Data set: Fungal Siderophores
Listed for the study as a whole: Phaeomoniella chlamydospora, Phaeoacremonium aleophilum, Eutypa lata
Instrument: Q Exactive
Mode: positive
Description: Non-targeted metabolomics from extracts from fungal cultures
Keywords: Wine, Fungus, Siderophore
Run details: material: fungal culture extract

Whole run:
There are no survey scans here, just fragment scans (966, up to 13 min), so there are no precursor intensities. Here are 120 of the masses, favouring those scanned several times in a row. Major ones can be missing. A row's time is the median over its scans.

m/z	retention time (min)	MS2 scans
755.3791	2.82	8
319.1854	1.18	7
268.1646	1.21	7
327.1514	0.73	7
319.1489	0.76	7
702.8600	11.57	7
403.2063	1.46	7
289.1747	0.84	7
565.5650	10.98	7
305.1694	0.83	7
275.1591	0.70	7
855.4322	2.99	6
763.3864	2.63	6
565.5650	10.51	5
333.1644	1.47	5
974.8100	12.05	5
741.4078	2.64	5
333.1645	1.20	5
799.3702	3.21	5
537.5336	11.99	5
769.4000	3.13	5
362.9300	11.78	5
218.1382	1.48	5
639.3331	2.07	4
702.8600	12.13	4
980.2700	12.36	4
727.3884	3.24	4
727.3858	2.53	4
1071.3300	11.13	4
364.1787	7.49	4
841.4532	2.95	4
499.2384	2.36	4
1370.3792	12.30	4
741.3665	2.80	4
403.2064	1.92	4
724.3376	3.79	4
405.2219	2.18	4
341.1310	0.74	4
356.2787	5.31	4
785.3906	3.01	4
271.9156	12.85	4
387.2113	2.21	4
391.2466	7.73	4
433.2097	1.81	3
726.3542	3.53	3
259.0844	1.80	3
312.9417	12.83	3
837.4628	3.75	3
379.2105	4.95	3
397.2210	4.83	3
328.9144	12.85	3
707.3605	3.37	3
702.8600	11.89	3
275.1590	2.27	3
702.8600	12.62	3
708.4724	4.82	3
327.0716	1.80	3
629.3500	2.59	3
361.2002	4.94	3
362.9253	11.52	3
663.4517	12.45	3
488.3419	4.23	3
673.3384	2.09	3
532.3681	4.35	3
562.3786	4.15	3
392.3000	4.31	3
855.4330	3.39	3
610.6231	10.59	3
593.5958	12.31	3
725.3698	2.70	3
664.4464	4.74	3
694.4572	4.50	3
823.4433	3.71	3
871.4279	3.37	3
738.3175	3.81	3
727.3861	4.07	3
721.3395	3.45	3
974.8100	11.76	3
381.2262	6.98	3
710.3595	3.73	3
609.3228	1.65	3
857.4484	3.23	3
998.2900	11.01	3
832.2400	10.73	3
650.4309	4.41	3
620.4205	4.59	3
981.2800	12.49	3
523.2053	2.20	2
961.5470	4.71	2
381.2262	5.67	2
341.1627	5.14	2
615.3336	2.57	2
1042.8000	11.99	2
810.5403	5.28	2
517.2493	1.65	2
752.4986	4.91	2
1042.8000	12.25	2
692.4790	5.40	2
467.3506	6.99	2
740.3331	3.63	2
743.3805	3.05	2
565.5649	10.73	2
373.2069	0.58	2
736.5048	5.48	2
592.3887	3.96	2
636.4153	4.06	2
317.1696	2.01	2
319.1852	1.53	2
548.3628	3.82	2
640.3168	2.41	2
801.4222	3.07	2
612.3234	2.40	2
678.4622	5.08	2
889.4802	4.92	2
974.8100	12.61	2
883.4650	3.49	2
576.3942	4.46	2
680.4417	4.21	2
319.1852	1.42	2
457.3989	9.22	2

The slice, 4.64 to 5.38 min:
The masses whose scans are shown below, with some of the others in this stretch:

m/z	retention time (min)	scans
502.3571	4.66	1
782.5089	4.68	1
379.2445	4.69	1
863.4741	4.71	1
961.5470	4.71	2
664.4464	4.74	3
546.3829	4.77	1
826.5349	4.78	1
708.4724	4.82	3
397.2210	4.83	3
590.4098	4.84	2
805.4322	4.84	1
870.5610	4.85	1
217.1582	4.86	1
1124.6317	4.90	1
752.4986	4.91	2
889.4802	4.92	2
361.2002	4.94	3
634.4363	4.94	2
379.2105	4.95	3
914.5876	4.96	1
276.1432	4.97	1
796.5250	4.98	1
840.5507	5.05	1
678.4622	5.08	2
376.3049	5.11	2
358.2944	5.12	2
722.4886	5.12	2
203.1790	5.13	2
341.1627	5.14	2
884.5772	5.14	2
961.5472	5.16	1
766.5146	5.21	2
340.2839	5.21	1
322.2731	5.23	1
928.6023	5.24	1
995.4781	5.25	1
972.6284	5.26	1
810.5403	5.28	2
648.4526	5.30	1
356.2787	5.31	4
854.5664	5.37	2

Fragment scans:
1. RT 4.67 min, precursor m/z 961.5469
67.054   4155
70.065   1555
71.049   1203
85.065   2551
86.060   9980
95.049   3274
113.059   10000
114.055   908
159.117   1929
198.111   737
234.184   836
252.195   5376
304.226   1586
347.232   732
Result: Fragments with one fitting formula: 159.117 C12H15+, 114.055 C5H8NO2+, 113.059 C6H9O2+, 95.049 C6H7O+, 86.060 C4H8NO+, 85.065 C5H9O+, 71.049 C4H7O+, 70.065 C4H8N+, 67.054 C5H7+. Commonly read as 70.065 (proline immonium), though other structures fit.

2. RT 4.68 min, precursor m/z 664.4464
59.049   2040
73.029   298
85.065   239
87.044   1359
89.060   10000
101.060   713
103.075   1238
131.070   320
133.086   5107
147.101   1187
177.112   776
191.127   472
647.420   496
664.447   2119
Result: Ion C30H66NO14+, likely [M+NH4]+ of C30H62O14; structure open.
Peak formulas, by exact mass:
- 59.049: C3H7O+
- 87.044: C4H7O2+
- 89.060: C4H9O2+
- 101.060: C5H9O2+
- 103.075: C5H11O2+
- 133.086: C6H13O3+
- 147.101: C7H15O3+
- 177.112: C8H17O4+
- 191.127: C9H19O4+
- 647.420: C30H63O14+ loss of NH3
- 664.447: precursor

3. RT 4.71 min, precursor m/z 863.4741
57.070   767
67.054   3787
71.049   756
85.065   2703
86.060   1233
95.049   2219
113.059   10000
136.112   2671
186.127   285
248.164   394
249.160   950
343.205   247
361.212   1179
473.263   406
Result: Fragments with one fitting formula: 136.112 C9H14N+, 113.059 C6H9O2+, 95.049 C6H7O+, 86.060 C4H8NO+, 85.065 C5H9O+, 71.049 C4H7O+, 67.054 C5H7+, 57.070 C4H9+.

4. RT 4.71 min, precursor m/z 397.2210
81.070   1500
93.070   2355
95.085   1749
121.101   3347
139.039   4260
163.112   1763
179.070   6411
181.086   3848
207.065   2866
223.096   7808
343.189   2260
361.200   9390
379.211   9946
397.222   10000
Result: Ion formula C21H33O7+; adduct and structure open.
Peak formulas, by exact mass:
- 81.070: C6H9+
- 93.070: C7H9+
- 95.085: C7H11+
- 121.101: C9H13+
- 139.039: C7H7O3+
- 163.112: C11H15O+
- 179.070: C10H11O3+
- 181.086: C10H13O3+
- 207.065: C11H11O4+
- 223.096: C12H15O4+
- 343.189: C21H27O4+ loss of 3 H2O
- 361.200: C21H29O5+ loss of 2 H2O
- 379.211: C21H31O6+ loss of H2O
- 397.222: precursor

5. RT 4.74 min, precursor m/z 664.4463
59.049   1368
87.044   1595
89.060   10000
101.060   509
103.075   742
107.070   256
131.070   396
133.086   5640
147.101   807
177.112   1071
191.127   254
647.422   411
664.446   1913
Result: Ion C30H66NO14+, likely [M+NH4]+ of C30H62O14; structure open. Class: Organooxygen compounds.
Peak formulas, by exact mass:
- 59.049: C3H7O+
- 87.044: C4H7O2+
- 89.060: C4H9O2+
- 101.060: C5H9O2+
- 103.075: C5H11O2+
- 133.086: C6H13O3+
- 147.101: C7H15O3+
- 177.112: C8H17O4+
- 647.422: C30H63O14+ loss of NH3
- 664.446: precursor

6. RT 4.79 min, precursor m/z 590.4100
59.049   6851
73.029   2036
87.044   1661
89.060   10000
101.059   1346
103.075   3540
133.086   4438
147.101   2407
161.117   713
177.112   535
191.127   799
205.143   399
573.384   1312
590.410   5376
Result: Ion C27H60NO12+, likely [M+NH4]+ of C27H56O12; structure open.
Peak formulas, by exact mass:
- 59.049: C3H7O+
- 73.029: C3H5O2+
- 87.044: C4H7O2+
- 89.060: C4H9O2+
- 101.059: C5H9O2+
- 103.075: C5H11O2+
- 133.086: C6H13O3+
- 147.101: C7H15O3+
- 161.117: C8H17O3+
- 177.112: C8H17O4+
- 191.127: C9H19O4+
- 573.384: C27H57O12+ loss of NH3
- 590.410: precursor

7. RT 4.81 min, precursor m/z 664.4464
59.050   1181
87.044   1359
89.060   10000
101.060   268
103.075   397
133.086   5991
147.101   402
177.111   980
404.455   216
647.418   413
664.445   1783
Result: Ion C30H66NO14+, likely [M+NH4]+ of C30H62O14; structure open.
Peak formulas, by exact mass:
- 59.050: C3H7O+
- 87.044: C4H7O2+
- 89.060: C4H9O2+
- 133.086: C6H13O3+
- 147.101: C7H15O3+
- 177.111: C8H17O4+
- 647.418: C30H63O14+ loss of NH3
- 664.445: precursor

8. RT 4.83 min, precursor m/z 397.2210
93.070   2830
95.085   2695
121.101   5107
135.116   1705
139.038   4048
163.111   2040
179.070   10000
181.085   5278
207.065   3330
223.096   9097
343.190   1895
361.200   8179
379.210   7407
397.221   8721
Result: Ion formula C21H33O7+; adduct and structure open.
Peak formulas, by exact mass:
- 93.070: C7H9+
- 95.085: C7H11+
- 121.101: C9H13+
- 135.116: C10H15+
- 139.038: C7H7O3+
- 163.111: C11H15O+
- 179.070: C10H11O3+
- 181.085: C10H13O3+
- 207.065: C11H11O4+
- 223.096: C12H15O4+
- 343.190: C21H27O4+ loss of 3 H2O
- 361.200: C21H29O5+ loss of 2 H2O
- 379.210: C21H31O6+ loss of H2O
- 397.221: precursor

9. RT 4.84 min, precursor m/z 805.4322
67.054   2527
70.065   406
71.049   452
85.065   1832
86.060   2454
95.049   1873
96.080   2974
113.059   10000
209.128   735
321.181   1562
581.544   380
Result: Fragments with one fitting formula: 113.059 C6H9O2+, 96.080 C6H10N+, 95.049 C6H7O+, 86.060 C4H8NO+, 85.065 C5H9O+, 67.054 C5H7+.

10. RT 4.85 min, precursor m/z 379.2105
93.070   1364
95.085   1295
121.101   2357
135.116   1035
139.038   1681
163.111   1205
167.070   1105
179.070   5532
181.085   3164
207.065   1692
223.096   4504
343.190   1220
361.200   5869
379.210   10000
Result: Ion formula C21H31O6+; adduct and structure open.
Peak formulas, by exact mass:
- 93.070: C7H9+
- 95.085: C7H11+
- 121.101: C9H13+
- 135.116: C10H15+
- 139.038: C7H7O3+
- 163.111: C11H15O+
- 167.070: C9H11O3+
- 179.070: C10H11O3+
- 181.085: C10H13O3+
- 207.065: C11H11O4+
- 223.096: C12H15O4+
- 343.190: C21H27O4+ loss of 2 H2O
- 361.200: C21H29O5+ loss of H2O
- 379.210: precursor

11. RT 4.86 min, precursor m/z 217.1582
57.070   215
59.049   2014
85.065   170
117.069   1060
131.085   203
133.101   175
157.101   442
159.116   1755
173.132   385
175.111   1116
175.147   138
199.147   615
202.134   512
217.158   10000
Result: Ion formula C15H21O+; adduct and structure open.
Peak formulas, by exact mass:
- 57.070: C4H9+
- 59.049: C3H7O+
- 85.065: C5H9O+
- 117.069: C9H9+
- 131.085: C10H11+ loss of C5H10O
- 133.101: C10H13+ loss of C5H8O
- 157.101: C12H13+ loss of C3H8O
- 159.116: C12H15+ loss of C3H6O
- 173.132: C13H17+ loss of C2H4O
- 175.111: C12H15O+ loss of C3H6
- 175.147: C13H19+ loss of C2H2O
- 199.147: C15H19+ loss of H2O
- 202.134: C14H18O+•
- 217.158: precursor

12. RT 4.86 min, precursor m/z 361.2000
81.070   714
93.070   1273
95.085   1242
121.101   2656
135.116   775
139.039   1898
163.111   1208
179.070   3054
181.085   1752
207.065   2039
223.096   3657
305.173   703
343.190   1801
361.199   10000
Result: Ion formula C21H29O5+; adduct and structure open.
Peak formulas, by exact mass:
- 81.070: C6H9+
- 93.070: C7H9+
- 95.085: C7H11+
- 121.101: C9H13+
- 135.116: C10H15+
- 139.039: C7H7O3+
- 163.111: C11H15O+
- 179.070: C10H11O3+
- 181.085: C10H13O3+
- 207.065: C11H11O4+
- 223.096: C12H15O4+
- 343.190: C21H27O4+ loss of H2O
- 361.199: precursor

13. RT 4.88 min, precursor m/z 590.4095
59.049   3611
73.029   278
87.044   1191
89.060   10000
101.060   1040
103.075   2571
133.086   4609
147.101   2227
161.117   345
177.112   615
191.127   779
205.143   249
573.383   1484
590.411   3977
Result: Ion C27H60NO12+, likely [M+NH4]+ of C27H56O12; structure open.
Peak formulas, by exact mass:
- 59.049: C3H7O+
- 87.044: C4H7O2+
- 89.060: C4H9O2+
- 101.060: C5H9O2+
- 103.075: C5H11O2+
- 133.086: C6H13O3+
- 147.101: C7H15O3+
- 177.112: C8H17O4+
- 191.127: C9H19O4+
- 573.383: C27H57O12+ loss of NH3
- 590.411: precursor

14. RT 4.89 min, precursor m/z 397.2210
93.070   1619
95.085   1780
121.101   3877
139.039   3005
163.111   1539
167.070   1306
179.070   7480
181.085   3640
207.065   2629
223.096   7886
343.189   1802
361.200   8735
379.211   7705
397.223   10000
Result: Ion formula C21H33O7+; adduct and structure open.
Peak formulas, by exact mass:
- 93.070: C7H9+
- 95.085: C7H11+
- 121.101: C9H13+
- 139.039: C7H7O3+
- 163.111: C11H15O+
- 167.070: C9H11O3+
- 179.070: C10H11O3+
- 181.085: C10H13O3+
- 207.065: C11H11O4+
- 223.096: C12H15O4+
- 343.189: C21H27O4+ loss of 3 H2O
- 361.200: C21H29O5+ loss of 2 H2O
- 379.211: C21H31O6+ loss of H2O
- 397.223: precursor

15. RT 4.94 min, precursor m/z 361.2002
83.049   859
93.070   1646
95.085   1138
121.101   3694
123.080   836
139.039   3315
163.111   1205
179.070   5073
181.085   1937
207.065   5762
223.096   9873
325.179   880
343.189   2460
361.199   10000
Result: Ion formula C21H29O5+; adduct and structure open.
Peak formulas, by exact mass:
- 83.049: C5H7O+
- 93.070: C7H9+
- 95.085: C7H11+
- 121.101: C9H13+
- 123.080: C8H11O+
- 139.039: C7H7O3+
- 163.111: C11H15O+
- 179.070: C10H11O3+
- 181.085: C10H13O3+
- 207.065: C11H11O4+
- 223.096: C12H15O4+
- 325.179: C21H25O3+ loss of 2 H2O
- 343.189: C21H27O4+ loss of H2O
- 361.199: precursor

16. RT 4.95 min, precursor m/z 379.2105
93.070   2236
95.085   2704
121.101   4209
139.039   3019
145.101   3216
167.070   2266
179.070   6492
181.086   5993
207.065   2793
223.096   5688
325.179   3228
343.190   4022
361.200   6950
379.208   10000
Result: Ion formula C21H31O6+; adduct and structure open.
Peak formulas, by exact mass:
- 93.070: C7H9+
- 95.085: C7H11+
- 121.101: C9H13+
- 139.039: C7H7O3+
- 145.101: C11H13+
- 167.070: C9H11O3+
- 179.070: C10H11O3+
- 181.086: C10H13O3+
- 207.065: C11H11O4+
- 223.096: C12H15O4+
- 325.179: C21H25O3+ loss of 3 H2O
- 343.190: C21H27O4+ loss of 2 H2O
- 361.200: C21H29O5+ loss of H2O
- 379.208: precursor

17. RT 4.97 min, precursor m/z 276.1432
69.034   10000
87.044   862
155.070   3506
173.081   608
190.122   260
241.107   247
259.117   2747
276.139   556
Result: Ion formula C12H22NO6+; adduct and structure open.
Peak formulas, by exact mass:
- 69.034: C4H5O+
- 87.044: C4H7O2+
- 155.070: C8H11O3+
- 173.081: C8H13O4+
- 259.117: C12H19O6+ loss of NH3

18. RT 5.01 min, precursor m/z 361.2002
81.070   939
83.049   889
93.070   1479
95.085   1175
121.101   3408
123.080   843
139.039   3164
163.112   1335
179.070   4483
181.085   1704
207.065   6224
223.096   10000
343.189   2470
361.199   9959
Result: Ion formula C21H29O5+; adduct and structure open.
Peak formulas, by exact mass:
- 81.070: C6H9+
- 83.049: C5H7O+
- 93.070: C7H9+
- 95.085: C7H11+
- 121.101: C9H13+
- 123.080: C8H11O+
- 139.039: C7H7O3+
- 163.112: C11H15O+
- 179.070: C10H11O3+
- 181.085: C10H13O3+
- 207.065: C11H11O4+
- 223.096: C12H15O4+
- 343.189: C21H27O4+ loss of H2O
- 361.199: precursor

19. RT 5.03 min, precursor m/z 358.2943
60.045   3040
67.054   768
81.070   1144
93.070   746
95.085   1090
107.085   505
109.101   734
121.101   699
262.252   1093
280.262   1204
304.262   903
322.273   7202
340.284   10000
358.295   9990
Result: Ion formula C20H40NO4+; adduct and structure open.
Peak formulas, by exact mass:
- 60.045: C2H6NO+
- 67.054: C5H7+
- 81.070: C6H9+
- 93.070: C7H9+
- 95.085: C7H11+
- 107.085: C8H11+
- 109.101: C8H13+
- 121.101: C9H13+
- 262.252: C18H32N+
- 280.262: C18H34NO+ loss of C2H6O3
- 304.262: C20H34NO+ loss of 3 H2O
- 322.273: C20H36NO2+ loss of 2 H2O
- 340.284: C20H38NO3+ loss of H2O
- 358.295: precursor

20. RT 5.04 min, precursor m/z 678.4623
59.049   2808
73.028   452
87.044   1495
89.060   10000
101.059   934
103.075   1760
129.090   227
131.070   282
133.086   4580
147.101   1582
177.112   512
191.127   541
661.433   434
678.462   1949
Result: Ion C31H68NO14+, likely [M+NH4]+ of C31H64O14; structure open. Class: Organooxygen compounds.
Peak formulas, by exact mass:
- 59.049: C3H7O+
- 73.028: C3H5O2+
- 87.044: C4H7O2+
- 89.060: C4H9O2+
- 101.059: C5H9O2+
- 103.075: C5H11O2+
- 133.086: C6H13O3+
- 147.101: C7H15O3+
- 177.112: C8H17O4+
- 191.127: C9H19O4+
- 661.433: C31H65O14+ loss of NH3
- 678.462: precursor

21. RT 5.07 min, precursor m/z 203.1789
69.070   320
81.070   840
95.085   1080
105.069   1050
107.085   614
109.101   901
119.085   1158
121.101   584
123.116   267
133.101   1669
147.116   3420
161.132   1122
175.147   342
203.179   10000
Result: Ion formula C15H23+; adduct and structure open.
Peak formulas, by exact mass:
- 69.070: C5H9+
- 81.070: C6H9+
- 95.085: C7H11+
- 105.069: C8H9+ loss of C7H14
- 107.085: C8H11+ loss of C7H12
- 109.101: C8H13+ loss of C7H10
- 119.085: C9H11+ loss of C6H12
- 121.101: C9H13+ loss of C6H10
- 123.116: C9H15+ loss of C6H8
- 133.101: C10H13+ loss of C5H10
- 147.116: C11H15+ loss of C4H8
- 161.132: C12H17+ loss of C3H6
- 175.147: C13H19+ loss of C2H4
- 203.179: precursor

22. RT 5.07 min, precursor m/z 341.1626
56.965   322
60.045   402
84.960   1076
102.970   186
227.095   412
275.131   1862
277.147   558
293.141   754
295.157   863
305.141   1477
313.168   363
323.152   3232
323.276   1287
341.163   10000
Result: Likely calcium adduct ion: CaC16H29O5+.

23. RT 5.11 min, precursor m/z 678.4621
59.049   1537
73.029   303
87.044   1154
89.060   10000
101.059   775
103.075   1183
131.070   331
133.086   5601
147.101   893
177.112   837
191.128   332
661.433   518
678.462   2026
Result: Ion C31H68NO14+, likely [M+NH4]+ of C31H64O14; structure open. Class: Organooxygen compounds.
Peak formulas, by exact mass:
- 59.049: C3H7O+
- 87.044: C4H7O2+
- 89.060: C4H9O2+
- 101.059: C5H9O2+
- 103.075: C5H11O2+
- 133.086: C6H13O3+
- 147.101: C7H15O3+
- 177.112: C8H17O4+
- 661.433: C31H65O14+ loss of NH3
- 678.462: precursor

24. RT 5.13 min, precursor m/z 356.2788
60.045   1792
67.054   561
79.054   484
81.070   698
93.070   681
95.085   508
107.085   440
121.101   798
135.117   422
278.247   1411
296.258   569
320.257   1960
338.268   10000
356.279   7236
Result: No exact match. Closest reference: Cer 20:0;O3 ([M+H]+ 360.3108), shifted by -4.0313 (-H4). Formula C20H37NO4, [M+H]+. The link is tentative.
Peak formulas, by exact mass:
- 60.045: C2H6NO+
- 67.054: C5H7+
- 79.054: C6H7+
- 81.070: C6H9+
- 93.070: C7H9+
- 95.085: C7H11+
- 107.085: C8H11+
- 121.101: C9H13+
- 135.117: C10H15+
- 278.247: C18H32NO+ loss of C2H6O3
- 296.258: C18H34NO2+ loss of C2H4O2
- 320.257: C20H34NO2+ loss of 2 H2O
- 338.268: C20H36NO3+ loss of H2O
- 356.279: precursor

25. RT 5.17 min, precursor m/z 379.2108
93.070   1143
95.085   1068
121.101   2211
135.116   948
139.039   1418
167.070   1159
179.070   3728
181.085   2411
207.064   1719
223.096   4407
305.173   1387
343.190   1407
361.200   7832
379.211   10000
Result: Ion formula C21H31O6+; adduct and structure open.
Peak formulas, by exact mass:
- 93.070: C7H9+
- 95.085: C7H11+
- 121.101: C9H13+
- 135.116: C10H15+
- 139.039: C7H7O3+
- 167.070: C9H11O3+
- 179.070: C10H11O3+
- 181.085: C10H13O3+
- 207.064: C11H11O4+
- 223.096: C12H15O4+
- 305.173: C18H25O4+ loss of C3H6O2
- 343.190: C21H27O4+ loss of 2 H2O
- 361.200: C21H29O5+ loss of H2O
- 379.211: precursor

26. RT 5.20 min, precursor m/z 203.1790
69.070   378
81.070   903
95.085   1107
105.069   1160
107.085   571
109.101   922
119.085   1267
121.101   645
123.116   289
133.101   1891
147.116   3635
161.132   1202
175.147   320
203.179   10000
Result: Ion formula C15H23+; adduct and structure open.
Peak formulas, by exact mass:
- 69.070: C5H9+
- 81.070: C6H9+
- 95.085: C7H11+
- 105.069: C8H9+ loss of C7H14
- 107.085: C8H11+ loss of C7H12
- 109.101: C8H13+ loss of C7H10
- 119.085: C9H11+ loss of C6H12
- 121.101: C9H13+ loss of C6H10
- 123.116: C9H15+ loss of C6H8
- 133.101: C10H13+ loss of C5H10
- 147.116: C11H15+ loss of C4H8
- 161.132: C12H17+ loss of C3H6
- 175.147: C13H19+ loss of C2H4
- 203.179: precursor

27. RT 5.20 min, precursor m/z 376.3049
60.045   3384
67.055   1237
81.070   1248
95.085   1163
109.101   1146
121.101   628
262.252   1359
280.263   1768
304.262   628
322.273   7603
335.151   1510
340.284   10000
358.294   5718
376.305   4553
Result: A weak lead: Cer 20:0;O4, C20H41NO5, [M+H]+.
Peak formulas, by exact mass:
- 60.045: C2H6NO+
- 67.055: C5H7+
- 81.070: C6H9+
- 95.085: C7H11+
- 109.101: C8H13+
- 121.101: C9H13+
- 262.252: C18H32N+
- 280.263: C18H34NO+
- 304.262: C20H34NO+
- 322.273: C20H36NO2+ loss of 3 H2O
- 340.284: C20H38NO3+ loss of 2 H2O
- 358.294: C20H40NO4+ loss of H2O
- 376.305: precursor

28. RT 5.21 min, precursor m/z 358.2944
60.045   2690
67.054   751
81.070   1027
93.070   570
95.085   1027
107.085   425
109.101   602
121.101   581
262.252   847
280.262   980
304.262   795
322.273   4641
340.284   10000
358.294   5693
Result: Appears at about the same time as scan 27, and together they fit one molecule, C20H41NO5, as [M+H]+ there and [M+H-H2O]+ here. So this ion is probably C20H40NO4+.
Peak formulas, by exact mass:
- 60.045: C2H6NO+
- 67.054: C5H7+
- 81.070: C6H9+
- 93.070: C7H9+
- 95.085: C7H11+
- 107.085: C8H11+
- 109.101: C8H13+
- 121.101: C9H13+
- 262.252: C18H32N+
- 280.262: C18H34NO+ loss of C2H6O3
- 304.262: C20H34NO+ loss of 3 H2O
- 322.273: C20H36NO2+ loss of 2 H2O
- 340.284: C20H38NO3+ loss of H2O
- 358.294: precursor

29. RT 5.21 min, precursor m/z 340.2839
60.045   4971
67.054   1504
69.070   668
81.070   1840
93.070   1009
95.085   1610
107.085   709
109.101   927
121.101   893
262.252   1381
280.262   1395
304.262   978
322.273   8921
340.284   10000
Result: Ion formula C20H38NO3+; adduct and structure open.
Peak formulas, by exact mass:
- 60.045: C2H6NO+
- 67.054: C5H7+
- 69.070: C5H9+
- 81.070: C6H9+
- 93.070: C7H9+
- 95.085: C7H11+
- 107.085: C8H11+
- 109.101: C8H13+
- 121.101: C9H13+
- 262.252: C18H32N+ loss of C2H6O3
- 280.262: C18H34NO+ loss of C2H4O2
- 304.262: C20H34NO+ loss of 2 H2O
- 322.273: C20H36NO2+ loss of H2O
- 340.284: precursor

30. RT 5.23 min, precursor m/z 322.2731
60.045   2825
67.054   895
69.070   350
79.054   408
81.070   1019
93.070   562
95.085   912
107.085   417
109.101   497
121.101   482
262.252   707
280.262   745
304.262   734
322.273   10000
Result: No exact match. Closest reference: NAE 18:2 ([M+H]+ 324.2897), shifted by -2.0157 (-H2). Ion C20H36NO2+, neutral C20H35NO2. Likely change: two fewer hydrogens (one more ring or double bond). Treat the relationship as a lead only.
Peak formulas, by exact mass:
- 60.045: C2H6NO+
- 67.054: C5H7+
- 69.070: C5H9+
- 79.054: C6H7+
- 81.070: C6H9+
- 93.070: C7H9+
- 95.085: C7H11+
- 107.085: C8H11+
- 109.101: C8H13+
- 121.101: C9H13+
- 304.262: C20H34NO+ loss of H2O
- 322.273: precursor

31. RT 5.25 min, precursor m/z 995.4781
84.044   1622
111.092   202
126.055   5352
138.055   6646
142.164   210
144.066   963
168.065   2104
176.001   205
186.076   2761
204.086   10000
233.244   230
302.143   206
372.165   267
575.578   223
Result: Fragments with one fitting formula: 168.065 C8H10NO3+, 138.055 C7H8NO2+, 126.055 C6H8NO2+, 84.044 C4H6NO+. Commonly read as 84.044 (glutamate or glutamine fragment), though other structures fit.

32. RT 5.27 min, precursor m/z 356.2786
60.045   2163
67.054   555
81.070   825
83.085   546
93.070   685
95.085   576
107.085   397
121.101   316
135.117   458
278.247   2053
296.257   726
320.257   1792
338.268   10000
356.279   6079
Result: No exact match. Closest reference: Cer 20:0;O3 ([M+H]+ 360.3108), shifted by -4.0313 (-H4). Formula C20H37NO4, [M+H]+. The link is tentative.
Peak formulas, by exact mass:
- 60.045: C2H6NO+
- 67.054: C5H7+
- 81.070: C6H9+
- 83.085: C6H11+
- 93.070: C7H9+
- 95.085: C7H11+
- 107.085: C8H11+
- 121.101: C9H13+
- 135.117: C10H15+
- 278.247: C18H32NO+ loss of C2H6O3
- 296.257: C18H34NO2+ loss of C2H4O2
- 320.257: C20H34NO2+ loss of 2 H2O
- 338.268: C20H36NO3+ loss of H2O
- 356.279: precursor

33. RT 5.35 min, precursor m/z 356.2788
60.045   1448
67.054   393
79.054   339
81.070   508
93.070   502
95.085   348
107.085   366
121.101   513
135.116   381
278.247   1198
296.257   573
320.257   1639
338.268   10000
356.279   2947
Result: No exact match. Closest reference: Cer 20:0;O3 ([M+H]+ 360.3108), shifted by -4.0313 (-H4). Ion C20H38NO4+, neutral C20H37NO4. The scaffold is a hypothesis.
Peak formulas, by exact mass:
- 60.045: C2H6NO+
- 67.054: C5H7+
- 79.054: C6H7+
- 81.070: C6H9+
- 93.070: C7H9+
- 95.085: C7H11+
- 107.085: C8H11+
- 121.101: C9H13+
- 135.116: C10H15+
- 278.247: C18H32NO+ loss of C2H6O3
- 296.257: C18H34NO2+ loss of C2H4O2
- 320.257: C20H34NO2+ loss of 2 H2O
- 338.268: C20H36NO3+ loss of H2O
- 356.279: precursor

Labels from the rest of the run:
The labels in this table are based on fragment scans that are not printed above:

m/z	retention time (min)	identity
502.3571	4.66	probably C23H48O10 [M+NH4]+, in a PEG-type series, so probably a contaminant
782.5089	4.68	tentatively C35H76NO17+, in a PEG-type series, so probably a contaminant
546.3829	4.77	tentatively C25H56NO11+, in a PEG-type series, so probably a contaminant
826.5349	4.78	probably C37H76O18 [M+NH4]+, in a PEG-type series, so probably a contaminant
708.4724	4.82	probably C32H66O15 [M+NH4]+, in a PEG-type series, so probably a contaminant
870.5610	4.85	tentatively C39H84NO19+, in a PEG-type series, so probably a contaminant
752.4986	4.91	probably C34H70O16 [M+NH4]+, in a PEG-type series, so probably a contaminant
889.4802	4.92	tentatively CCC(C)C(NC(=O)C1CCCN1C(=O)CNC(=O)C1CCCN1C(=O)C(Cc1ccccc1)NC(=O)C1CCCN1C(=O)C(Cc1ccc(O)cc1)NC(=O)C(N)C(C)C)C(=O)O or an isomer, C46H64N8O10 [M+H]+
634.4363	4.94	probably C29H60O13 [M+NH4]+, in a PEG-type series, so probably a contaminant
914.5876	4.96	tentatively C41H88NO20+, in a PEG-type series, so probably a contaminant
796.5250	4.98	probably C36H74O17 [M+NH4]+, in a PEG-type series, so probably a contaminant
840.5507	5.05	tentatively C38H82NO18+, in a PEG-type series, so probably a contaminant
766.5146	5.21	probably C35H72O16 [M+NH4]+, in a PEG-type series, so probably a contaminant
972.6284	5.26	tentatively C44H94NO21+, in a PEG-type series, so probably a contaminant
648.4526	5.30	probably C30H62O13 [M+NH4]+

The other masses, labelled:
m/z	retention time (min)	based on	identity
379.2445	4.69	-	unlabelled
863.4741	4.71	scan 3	unlabelled
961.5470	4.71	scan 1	unlabelled
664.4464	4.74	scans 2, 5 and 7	probably C30H62O14 [M+NH4]+, in a PEG-type series, so probably a contaminant
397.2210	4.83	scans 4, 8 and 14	C21H33O7+
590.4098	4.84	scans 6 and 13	probably C27H56O12 [M+NH4]+, in a PEG-type series, so probably a contaminant
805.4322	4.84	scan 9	unlabelled
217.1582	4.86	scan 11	C15H21O+
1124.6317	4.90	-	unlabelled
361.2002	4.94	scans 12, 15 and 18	C21H29O5+
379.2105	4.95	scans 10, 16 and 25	C21H31O6+
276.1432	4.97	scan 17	C12H22NO6+
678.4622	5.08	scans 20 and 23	probably C31H64O14 [M+NH4]+, in a PEG-type series, so probably a contaminant
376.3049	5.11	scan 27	tentatively Cer 20:0;O4, C20H41NO5 [M+H]+
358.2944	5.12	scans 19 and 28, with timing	probably [M+H-H2O]+ of the molecule that gives 376.3049 (tentatively Cer 20:0;O4)
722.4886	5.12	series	probably an ethoxylated polymer, one of a series with steps of C2H4O
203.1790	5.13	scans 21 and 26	C15H23+
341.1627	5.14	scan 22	probably a calcium adduct ion
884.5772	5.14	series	probably an ethoxylated polymer, one of a series with steps of C2H4O
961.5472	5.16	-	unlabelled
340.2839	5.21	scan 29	C20H38NO3+
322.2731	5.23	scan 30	probably C20H35NO2 [M+H]+
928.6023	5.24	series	probably an ethoxylated polymer, one of a series with steps of C2H4O
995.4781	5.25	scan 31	unlabelled
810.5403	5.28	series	probably an ethoxylated polymer, one of a series with steps of C2H4O
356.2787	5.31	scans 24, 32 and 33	probably C20H37NO4 [M+H]+
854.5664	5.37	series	probably an ethoxylated polymer, one of a series with steps of C2H4O

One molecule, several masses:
- At 5.11 min, 2 masses probably come from one molecule, tentatively Cer 20:0;O4 (C20H41NO5): 376.3049 [M+H]+ and 358.2944 [M+H-H2O]+.